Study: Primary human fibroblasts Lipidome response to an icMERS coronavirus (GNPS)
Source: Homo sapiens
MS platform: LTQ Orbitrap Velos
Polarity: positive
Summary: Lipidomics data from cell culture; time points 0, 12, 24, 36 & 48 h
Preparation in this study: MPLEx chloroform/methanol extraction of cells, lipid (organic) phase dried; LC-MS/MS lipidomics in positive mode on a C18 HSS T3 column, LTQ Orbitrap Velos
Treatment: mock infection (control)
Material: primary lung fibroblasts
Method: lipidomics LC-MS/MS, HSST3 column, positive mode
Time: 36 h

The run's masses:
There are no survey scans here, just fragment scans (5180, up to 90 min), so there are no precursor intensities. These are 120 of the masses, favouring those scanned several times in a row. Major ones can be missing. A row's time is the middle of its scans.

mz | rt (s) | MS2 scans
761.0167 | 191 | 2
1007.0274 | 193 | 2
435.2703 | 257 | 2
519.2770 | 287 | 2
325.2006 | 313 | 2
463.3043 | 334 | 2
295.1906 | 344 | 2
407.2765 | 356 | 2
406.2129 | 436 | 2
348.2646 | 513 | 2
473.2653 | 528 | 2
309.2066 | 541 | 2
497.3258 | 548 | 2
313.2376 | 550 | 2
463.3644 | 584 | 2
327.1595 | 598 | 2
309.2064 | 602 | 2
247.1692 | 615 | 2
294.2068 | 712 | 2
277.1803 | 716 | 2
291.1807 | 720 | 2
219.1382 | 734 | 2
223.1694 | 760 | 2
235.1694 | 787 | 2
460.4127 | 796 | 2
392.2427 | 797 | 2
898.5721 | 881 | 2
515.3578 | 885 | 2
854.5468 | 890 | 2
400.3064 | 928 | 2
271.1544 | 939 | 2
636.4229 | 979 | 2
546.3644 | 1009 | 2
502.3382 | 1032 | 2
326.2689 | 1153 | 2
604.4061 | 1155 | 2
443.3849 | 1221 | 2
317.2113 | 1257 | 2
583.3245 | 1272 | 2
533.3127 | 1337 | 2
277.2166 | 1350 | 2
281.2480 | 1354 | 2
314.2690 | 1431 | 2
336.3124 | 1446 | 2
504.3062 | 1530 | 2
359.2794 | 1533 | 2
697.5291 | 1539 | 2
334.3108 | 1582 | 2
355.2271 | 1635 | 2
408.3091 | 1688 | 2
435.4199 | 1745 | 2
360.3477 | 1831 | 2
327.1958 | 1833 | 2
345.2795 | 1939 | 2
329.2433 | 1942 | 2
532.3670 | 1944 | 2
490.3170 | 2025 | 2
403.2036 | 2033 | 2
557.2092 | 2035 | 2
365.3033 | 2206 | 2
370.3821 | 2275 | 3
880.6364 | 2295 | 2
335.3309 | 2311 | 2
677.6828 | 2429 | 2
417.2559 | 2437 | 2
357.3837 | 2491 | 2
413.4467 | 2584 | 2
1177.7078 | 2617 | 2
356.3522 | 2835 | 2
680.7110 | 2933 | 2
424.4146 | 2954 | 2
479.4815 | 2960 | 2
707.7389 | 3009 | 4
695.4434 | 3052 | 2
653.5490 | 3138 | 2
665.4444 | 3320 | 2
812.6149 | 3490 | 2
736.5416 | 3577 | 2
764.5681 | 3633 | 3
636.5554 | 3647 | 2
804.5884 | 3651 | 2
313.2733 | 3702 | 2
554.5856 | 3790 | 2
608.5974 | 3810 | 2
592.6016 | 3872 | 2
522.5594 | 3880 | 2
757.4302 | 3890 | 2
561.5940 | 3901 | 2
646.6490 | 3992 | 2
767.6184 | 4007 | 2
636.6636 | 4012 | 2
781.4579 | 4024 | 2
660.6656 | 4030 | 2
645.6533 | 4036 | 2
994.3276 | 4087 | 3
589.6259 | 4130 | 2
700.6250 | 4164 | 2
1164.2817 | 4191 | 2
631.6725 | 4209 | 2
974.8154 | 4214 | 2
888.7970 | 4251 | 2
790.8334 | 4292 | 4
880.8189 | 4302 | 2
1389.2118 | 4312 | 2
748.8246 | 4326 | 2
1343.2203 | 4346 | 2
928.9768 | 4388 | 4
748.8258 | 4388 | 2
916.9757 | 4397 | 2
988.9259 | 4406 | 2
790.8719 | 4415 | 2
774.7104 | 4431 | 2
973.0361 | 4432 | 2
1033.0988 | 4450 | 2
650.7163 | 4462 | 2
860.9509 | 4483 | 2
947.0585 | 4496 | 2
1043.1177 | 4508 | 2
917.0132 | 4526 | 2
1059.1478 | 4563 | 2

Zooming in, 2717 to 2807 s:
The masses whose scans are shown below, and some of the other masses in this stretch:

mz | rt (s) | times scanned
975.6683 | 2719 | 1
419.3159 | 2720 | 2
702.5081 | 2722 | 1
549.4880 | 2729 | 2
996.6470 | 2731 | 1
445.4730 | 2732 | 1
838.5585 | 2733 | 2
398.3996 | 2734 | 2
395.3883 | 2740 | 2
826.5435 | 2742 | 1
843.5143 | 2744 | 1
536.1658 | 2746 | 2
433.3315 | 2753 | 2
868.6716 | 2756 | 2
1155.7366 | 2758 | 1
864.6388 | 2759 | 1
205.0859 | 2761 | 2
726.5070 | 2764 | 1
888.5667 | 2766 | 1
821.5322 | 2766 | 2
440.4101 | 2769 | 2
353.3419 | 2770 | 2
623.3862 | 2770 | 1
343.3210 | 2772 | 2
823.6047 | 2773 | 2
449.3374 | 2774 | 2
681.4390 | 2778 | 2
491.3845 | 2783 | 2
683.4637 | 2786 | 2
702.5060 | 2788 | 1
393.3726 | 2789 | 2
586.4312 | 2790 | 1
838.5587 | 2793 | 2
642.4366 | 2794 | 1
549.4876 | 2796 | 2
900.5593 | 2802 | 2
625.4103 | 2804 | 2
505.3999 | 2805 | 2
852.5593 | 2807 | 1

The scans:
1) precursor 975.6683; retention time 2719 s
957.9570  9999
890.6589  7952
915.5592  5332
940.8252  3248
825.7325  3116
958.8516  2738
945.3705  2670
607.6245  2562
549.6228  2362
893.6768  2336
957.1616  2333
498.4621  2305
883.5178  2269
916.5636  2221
Tentative composition C58H91N2O10+. This ion alone may not settle the call. Some main peaks are unassigned, so the spectrum may be mixed.

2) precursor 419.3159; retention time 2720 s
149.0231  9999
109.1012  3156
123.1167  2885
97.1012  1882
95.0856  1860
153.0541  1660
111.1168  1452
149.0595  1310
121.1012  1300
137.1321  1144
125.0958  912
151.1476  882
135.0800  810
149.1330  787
Ion C26H43O4+, likely [M+H]+ of C26H42O4; structure open. Confidence 0.90. Class: Benzene and substituted derivatives.
Peaks: m/z 153.0541 C8H9O3+; m/z 151.1476 C11H19+; m/z 149.1330 C11H17+; m/z 149.0595 C9H9O2+; m/z 149.0231 C8H5O3+; m/z 137.1321 C10H17+; m/z 135.0800 C9H11O+; m/z 125.0958 C8H13O+; m/z 123.1167 C9H15+; m/z 121.1012 C9H13+; m/z 111.1168 C8H15+; m/z 109.1012 C8H13+; m/z 97.1012 C7H13+; m/z 95.0856 C7H11+
Candidates for C26H42O4 [M+H]+, with the chance of each: 0.24 Diisononyl phthalate, CC(C)CCCCCCOC(=O)c1ccccc1C(=O)OCCCCCCC(C)C; 0.07 2-(16-methylheptadecoxycarbonyl)benzoic acid, CC(C)CCCCCCCCCCCCCCCOC(=O)c1ccccc1C(=O)O; 0.06 2-octadecoxycarbonylbenzoic acid, CCCCCCCCCCCCCCCCCCOC(=O)c1ccccc1C(=O)O; 0.04 Octyl decyl phthalate, CCCCCCCCCCOC(=O)c1ccccc1C(=O)OCCCCCCCC; 0.03 bis(2,3-dimethylheptan-2-yl) benzene-1,2-dicarboxylate, CCCCC(C)C(C)(C)OC(=O)c1ccccc1C(=O)OC(C)(C)C(C)CCCC; 0.56 not listed

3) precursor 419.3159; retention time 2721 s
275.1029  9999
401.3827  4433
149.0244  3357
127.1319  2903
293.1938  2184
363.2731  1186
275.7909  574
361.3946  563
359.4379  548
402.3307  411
Tentative composition C26H43O4+. Some main peaks are unassigned, so the spectrum may be mixed.

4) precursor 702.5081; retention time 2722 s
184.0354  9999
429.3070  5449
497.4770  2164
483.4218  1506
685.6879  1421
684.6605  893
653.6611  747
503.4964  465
Candidate ion formulas, none certain: C38H73NO8P+ 0.28.

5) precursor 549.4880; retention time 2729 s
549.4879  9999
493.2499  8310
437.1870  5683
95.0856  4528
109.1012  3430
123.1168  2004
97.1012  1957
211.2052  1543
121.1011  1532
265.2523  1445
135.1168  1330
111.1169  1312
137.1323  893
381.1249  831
Tentative composition C35H65O4+. Confidence 0.51.
Peaks: m/z 549.4879 C35H65O4+ (precursor); m/z 265.2523 C18H33O+; m/z 211.2052 C14H27O+; m/z 137.1323 C10H17+; m/z 135.1168 C10H15+; m/z 123.1168 C9H15+; m/z 121.1011 C9H13+; m/z 111.1169 C8H15+; m/z 109.1012 C8H13+; m/z 97.1012 C7H13+; m/z 95.0856 C7H11+

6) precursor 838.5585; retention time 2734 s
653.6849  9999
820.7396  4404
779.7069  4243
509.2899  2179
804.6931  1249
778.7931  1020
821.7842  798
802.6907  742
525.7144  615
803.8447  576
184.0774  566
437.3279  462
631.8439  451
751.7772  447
Tentative composition C46H81NO10P+. Some main peaks are unassigned, so the spectrum may be mixed.

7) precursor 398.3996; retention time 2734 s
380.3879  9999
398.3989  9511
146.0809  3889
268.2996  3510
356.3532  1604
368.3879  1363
Ion C25H52NO2+, likely [M+H]+ of C25H51NO2; structure open. Confidence 0.89.
Peaks: m/z 398.3989 C25H52NO2+ (precursor); m/z 380.3879 C25H50NO+ (loss of H2O); m/z 368.3879 C24H50NO+ (loss of CH2O); m/z 356.3532 C22H46NO2+ (loss of C3H6); m/z 268.2996 C18H38N+

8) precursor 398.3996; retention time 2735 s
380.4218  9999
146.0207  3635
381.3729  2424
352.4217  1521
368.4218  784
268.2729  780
Tentative composition C25H52NO2+. Some main peaks are unassigned, so the spectrum may be mixed.

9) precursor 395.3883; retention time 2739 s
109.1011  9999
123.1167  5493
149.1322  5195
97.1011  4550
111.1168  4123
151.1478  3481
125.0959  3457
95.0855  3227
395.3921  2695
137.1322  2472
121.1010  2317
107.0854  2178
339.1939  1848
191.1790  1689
Ion C26H51O2+, likely [M+H]+ of C26H50O2; structure open. Confidence 0.77.
Peaks: m/z 395.3921 C26H51O2+ (precursor); m/z 191.1790 C14H23+; m/z 151.1478 C11H19+; m/z 149.1322 C11H17+; m/z 137.1322 C10H17+; m/z 125.0959 C8H13O+; m/z 123.1167 C9H15+; m/z 121.1010 C9H13+; m/z 111.1168 C8H15+; m/z 109.1011 C8H13+; m/z 107.0854 C8H11+; m/z 97.1011 C7H13+; m/z 95.0855 C7H11+

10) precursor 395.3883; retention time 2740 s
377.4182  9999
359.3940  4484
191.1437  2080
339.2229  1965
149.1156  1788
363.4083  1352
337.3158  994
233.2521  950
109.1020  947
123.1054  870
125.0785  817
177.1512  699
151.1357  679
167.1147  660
Ion formula C26H51O2+; adduct and structure open. This scan alone may not settle the call. Some main peaks are unassigned, so the spectrum may be mixed.

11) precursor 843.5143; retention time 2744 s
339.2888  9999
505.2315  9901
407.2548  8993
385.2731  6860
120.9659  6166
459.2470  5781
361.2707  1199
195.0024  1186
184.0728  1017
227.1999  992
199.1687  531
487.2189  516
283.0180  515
Ion C46H77NaO10P+, likely [M+Na]+ of C46H77O10P; structure open. Confidence 0.87. Class: Glycerophospholipids.
Peaks: m/z 487.2189 C25H37NaO6P+; m/z 361.2707 C21H38NaO3+; m/z 283.0180 C6H13NaO9P+; m/z 227.1999 C14H27O2+; m/z 199.1687 C12H23O2+; m/z 195.0024 C3H9NaO6P+

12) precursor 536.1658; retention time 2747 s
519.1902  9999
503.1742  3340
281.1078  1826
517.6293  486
Likely siloxane background ion. This scan alone may not settle the call. Confidence 0.93.

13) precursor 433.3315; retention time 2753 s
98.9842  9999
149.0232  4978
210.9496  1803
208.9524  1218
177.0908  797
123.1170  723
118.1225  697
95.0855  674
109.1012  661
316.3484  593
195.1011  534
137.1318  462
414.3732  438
Tentative composition C27H45O4+. Some main peaks are unassigned, so the spectrum may be mixed.

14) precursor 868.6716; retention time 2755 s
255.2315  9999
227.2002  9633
Ion C46H94NO13+, likely [M+NH4]+ of C46H90O13; structure open. Confidence 0.93. Class: Glycerolipids.
Peaks: m/z 255.2315 C16H31O2+; m/z 227.2002 C14H27O2+
Candidates for C46H90O13 [M+NH4]+, with the chance of each: 0.22 CCCCCCCCCCCCCC(=O)OCCOCCOCCOCCOCCOCCOCCOCCOCCOCCOC(=O)CCCCCCCCCCC (in silico); 0.78 not listed

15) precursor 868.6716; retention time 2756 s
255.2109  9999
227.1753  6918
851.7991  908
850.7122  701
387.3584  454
Ion C46H94NO13+, likely [M+NH4]+ of C46H90O13; structure open. Confidence 0.87. Class: Glycerolipids. This scan alone may not settle the call.
Peaks: m/z 255.2109 C19H27+
Candidates for C46H90O13 [M+NH4]+, with the chance of each: 0.18 CCCCCCCCCCCCCC(=O)OCCOCCOCCOCCOCCOCCOCCOCCOCCOCCOC(=O)CCCCCCCCCCC (in silico); 0.82 not listed

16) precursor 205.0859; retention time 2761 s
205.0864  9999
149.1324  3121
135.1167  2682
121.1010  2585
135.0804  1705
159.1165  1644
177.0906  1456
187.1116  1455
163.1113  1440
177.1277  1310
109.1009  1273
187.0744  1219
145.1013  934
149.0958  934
Ion formula C12H13O3+; adduct and structure open.

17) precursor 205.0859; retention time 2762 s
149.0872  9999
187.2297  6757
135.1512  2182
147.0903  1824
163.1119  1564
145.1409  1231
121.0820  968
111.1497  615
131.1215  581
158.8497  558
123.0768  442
Ion formula C12H13O3+; adduct and structure open. This scan alone may not settle the call. Some main peaks are unassigned, so the spectrum may be mixed.

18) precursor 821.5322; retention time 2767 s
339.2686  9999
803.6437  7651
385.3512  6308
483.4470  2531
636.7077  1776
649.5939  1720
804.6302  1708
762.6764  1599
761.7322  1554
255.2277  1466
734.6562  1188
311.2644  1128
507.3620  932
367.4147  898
Ion formula C46H78O10P+; adduct and structure open. This scan alone may not settle the call. Some main peaks are unassigned, so the spectrum may be mixed.

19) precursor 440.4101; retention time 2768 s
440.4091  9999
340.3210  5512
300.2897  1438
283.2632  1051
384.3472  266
Ion C27H54NO3+, likely [M+H]+ of C27H53NO3; structure open. Confidence 0.94.
Peaks: m/z 440.4091 C27H54NO3+ (precursor); m/z 384.3472 C23H46NO3+ (loss of C4H8); m/z 340.3210 C21H42NO2+; m/z 300.2897 C18H38NO2+; m/z 283.2632 C18H35O2+
Candidates for C27H53NO3 [M+H]+, with the chance of each: 0.20 CCCCCCCCCCCCCCCC(=O)OCCN1C(C)(C)CC(O)CC1(C)C (in silico); 0.80 not listed

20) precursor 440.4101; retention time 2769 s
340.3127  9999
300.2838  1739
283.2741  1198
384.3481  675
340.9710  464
Ion formula C27H54NO3+; adduct and structure open. This scan alone may not settle the call. Confidence 0.97.
Peaks: m/z 384.3481 C23H46NO3+ (loss of C4H8); m/z 340.3127 C25H40+•

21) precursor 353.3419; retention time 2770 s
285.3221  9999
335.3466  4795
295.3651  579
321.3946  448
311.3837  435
Ion formula C23H45O2+; adduct and structure open. This scan alone may not settle the call.

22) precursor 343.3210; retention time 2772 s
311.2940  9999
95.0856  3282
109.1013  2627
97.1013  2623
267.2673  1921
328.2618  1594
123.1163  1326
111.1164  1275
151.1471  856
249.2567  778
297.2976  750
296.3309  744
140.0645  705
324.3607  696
Ion C21H43O3+, likely [M+H]+ of C21H42O3; structure open. Confidence 0.97.
Peaks: m/z 311.2940 C20H39O2+ (loss of CH4O); m/z 267.2673 C18H35O+ (loss of C3H8O2); m/z 249.2567 C18H33+; m/z 151.1471 C11H19+; m/z 123.1163 C9H15+; m/z 111.1164 C8H15+; m/z 109.1013 C8H13+; m/z 97.1013 C7H13+; m/z 95.0856 C7H11+

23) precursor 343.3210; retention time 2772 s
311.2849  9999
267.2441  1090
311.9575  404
Ion formula C21H43O3+; adduct and structure open. This scan alone may not settle the call. Some main peaks are unassigned, so the spectrum may be mixed.

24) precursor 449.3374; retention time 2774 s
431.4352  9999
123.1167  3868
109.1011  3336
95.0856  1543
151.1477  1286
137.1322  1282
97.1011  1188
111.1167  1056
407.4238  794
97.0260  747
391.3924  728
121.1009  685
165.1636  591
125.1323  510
By mass alone: 165.1636 C12H21+, 151.1477 C11H19+, 137.1322 C10H17+, 125.1323 C9H17+, 123.1167 C9H15+, 121.1009 C9H13+, 111.1167 C8H15+, 109.1011 C8H13+, 97.1011 C7H13+, 95.0856 C7H11+.

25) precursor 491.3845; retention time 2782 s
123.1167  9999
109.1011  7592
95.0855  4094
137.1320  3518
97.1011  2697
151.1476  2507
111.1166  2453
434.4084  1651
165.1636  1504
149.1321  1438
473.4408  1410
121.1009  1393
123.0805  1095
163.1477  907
Candidate ion formulas, none certain: C29H51N2O4+ 0.59; C34H51O2+ 0.10. The first would be C29H50N2O4 as [M+H]+. Under C29H51N2O4+: assigned ions: 165.1636 C12H21+, 163.1477 C12H19+, 151.1476 C11H19+, 149.1321 C11H17+, 137.1320 C10H17+, 123.1167 C9H15+, 123.0805 C8H11O+, 121.1009 C9H13+, 111.1166 C8H15+, 109.1011 C8H13+, 97.1011 C7H13+, 95.0855 C7H11+.

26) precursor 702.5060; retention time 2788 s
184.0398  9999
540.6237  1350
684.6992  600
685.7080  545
A weak lead: PC 30:2, C38H72NO8P, [M+H]+. Confidence 0.51.
Peaks: m/z 184.0398 C11H6NO2+

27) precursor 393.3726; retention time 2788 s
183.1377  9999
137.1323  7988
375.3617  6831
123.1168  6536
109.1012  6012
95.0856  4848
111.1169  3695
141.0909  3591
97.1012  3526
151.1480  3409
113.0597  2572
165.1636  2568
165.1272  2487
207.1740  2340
Tentative composition C26H49O2+. Confidence 0.82.
Peaks: m/z 375.3617 C26H47O+ (loss of H2O); m/z 207.1740 C14H23O+; m/z 183.1377 C11H19O2+; m/z 165.1636 C12H21+; m/z 165.1272 C11H17O+; m/z 151.1480 C11H19+; m/z 141.0909 C8H13O2+; m/z 137.1323 C10H17+; m/z 123.1168 C9H15+; m/z 113.0597 C6H9O2+; m/z 111.1169 C8H15+; m/z 109.1012 C8H13+; m/z 97.1012 C7H13+; m/z 95.0856 C7H11+

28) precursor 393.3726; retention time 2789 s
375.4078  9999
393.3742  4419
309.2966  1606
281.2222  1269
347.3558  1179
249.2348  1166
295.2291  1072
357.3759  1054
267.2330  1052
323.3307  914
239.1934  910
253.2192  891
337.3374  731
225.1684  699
Tentative composition C26H49O2+. This scan alone may not settle the call. Some main peaks are unassigned, so the spectrum may be mixed.

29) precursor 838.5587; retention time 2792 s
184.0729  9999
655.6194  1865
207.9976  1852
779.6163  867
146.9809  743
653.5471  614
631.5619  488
[M+H]+ of PS 40:5, C46H80NO10P. Confidence 0.92.
Peaks: m/z 184.0729 C5H15NO4P+

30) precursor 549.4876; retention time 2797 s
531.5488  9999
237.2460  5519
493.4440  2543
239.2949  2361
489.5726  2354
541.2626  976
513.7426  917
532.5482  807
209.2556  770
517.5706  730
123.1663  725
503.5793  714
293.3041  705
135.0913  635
Ion formula C35H65O4+; adduct and structure open. This scan alone may not settle the call.

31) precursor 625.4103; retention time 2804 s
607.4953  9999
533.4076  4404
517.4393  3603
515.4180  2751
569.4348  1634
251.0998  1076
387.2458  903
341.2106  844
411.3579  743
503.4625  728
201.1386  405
Tentative composition C38H57O7+. This ion alone may not settle the call. Some main peaks are unassigned, so the spectrum may be mixed.

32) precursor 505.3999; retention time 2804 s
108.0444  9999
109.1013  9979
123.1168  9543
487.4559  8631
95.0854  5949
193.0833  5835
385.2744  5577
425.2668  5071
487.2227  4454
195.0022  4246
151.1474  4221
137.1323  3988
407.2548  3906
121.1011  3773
By mass alone: 137.1323 C10H17+, 123.1168 C9H15+, 121.1011 C9H13+, 109.1013 C8H13+, 95.0854 C7H11+.

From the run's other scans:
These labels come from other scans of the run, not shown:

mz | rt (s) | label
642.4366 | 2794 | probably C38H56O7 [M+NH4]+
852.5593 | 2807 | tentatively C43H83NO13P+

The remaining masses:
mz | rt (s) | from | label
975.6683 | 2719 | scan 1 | tentatively C58H91N2O10+ (the spectrum may be mixed)
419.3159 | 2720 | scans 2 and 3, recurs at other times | probably C26H42O4 [M+H]+ (perhaps background, or a peak's tail)
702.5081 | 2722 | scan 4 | no label
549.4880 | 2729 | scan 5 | tentatively C35H65O4+
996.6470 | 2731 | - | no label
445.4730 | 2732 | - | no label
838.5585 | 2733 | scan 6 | tentatively C46H81NO10P+ (the spectrum may be mixed)
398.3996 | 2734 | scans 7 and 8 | probably C25H51NO2 [M+H]+
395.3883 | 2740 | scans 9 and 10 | probably C26H50O2 [M+H]+
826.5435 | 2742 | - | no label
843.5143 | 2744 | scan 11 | probably C46H77O10P [M+Na]+
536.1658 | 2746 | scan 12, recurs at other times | probably a siloxane background ion (perhaps background, or a peak's tail)
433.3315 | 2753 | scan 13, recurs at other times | tentatively C27H45O4+ (the spectrum may be mixed) (perhaps background, or a peak's tail)
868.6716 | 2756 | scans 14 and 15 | probably C46H90O13 [M+NH4]+
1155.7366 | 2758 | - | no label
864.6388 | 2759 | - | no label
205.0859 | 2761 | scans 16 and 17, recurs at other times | probably C12H13O3+ (perhaps background, or a peak's tail)
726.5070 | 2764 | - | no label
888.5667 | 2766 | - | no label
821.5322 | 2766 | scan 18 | probably C46H78O10P+ (the spectrum may be mixed)
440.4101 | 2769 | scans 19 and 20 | probably C27H53NO3 [M+H]+
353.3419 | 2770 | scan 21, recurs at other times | probably C23H45O2+ (perhaps background, or a peak's tail)
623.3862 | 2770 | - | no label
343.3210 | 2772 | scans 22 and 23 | probably C21H42O3 [M+H]+
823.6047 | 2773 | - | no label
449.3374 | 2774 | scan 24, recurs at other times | no label (perhaps background, or a peak's tail)
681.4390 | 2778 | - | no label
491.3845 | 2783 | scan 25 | no label
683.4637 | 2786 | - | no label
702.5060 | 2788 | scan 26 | tentatively PC 30:2, C38H72NO8P [M+H]+
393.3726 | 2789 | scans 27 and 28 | tentatively C26H49O2+
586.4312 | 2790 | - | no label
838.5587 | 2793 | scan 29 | PS 40:5, C46H80NO10P [M+H]+
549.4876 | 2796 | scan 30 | probably C35H65O4+
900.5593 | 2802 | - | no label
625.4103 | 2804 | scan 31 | tentatively C38H57O7+ (the spectrum may be mixed)
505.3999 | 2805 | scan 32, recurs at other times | no label (perhaps background, or a peak's tail)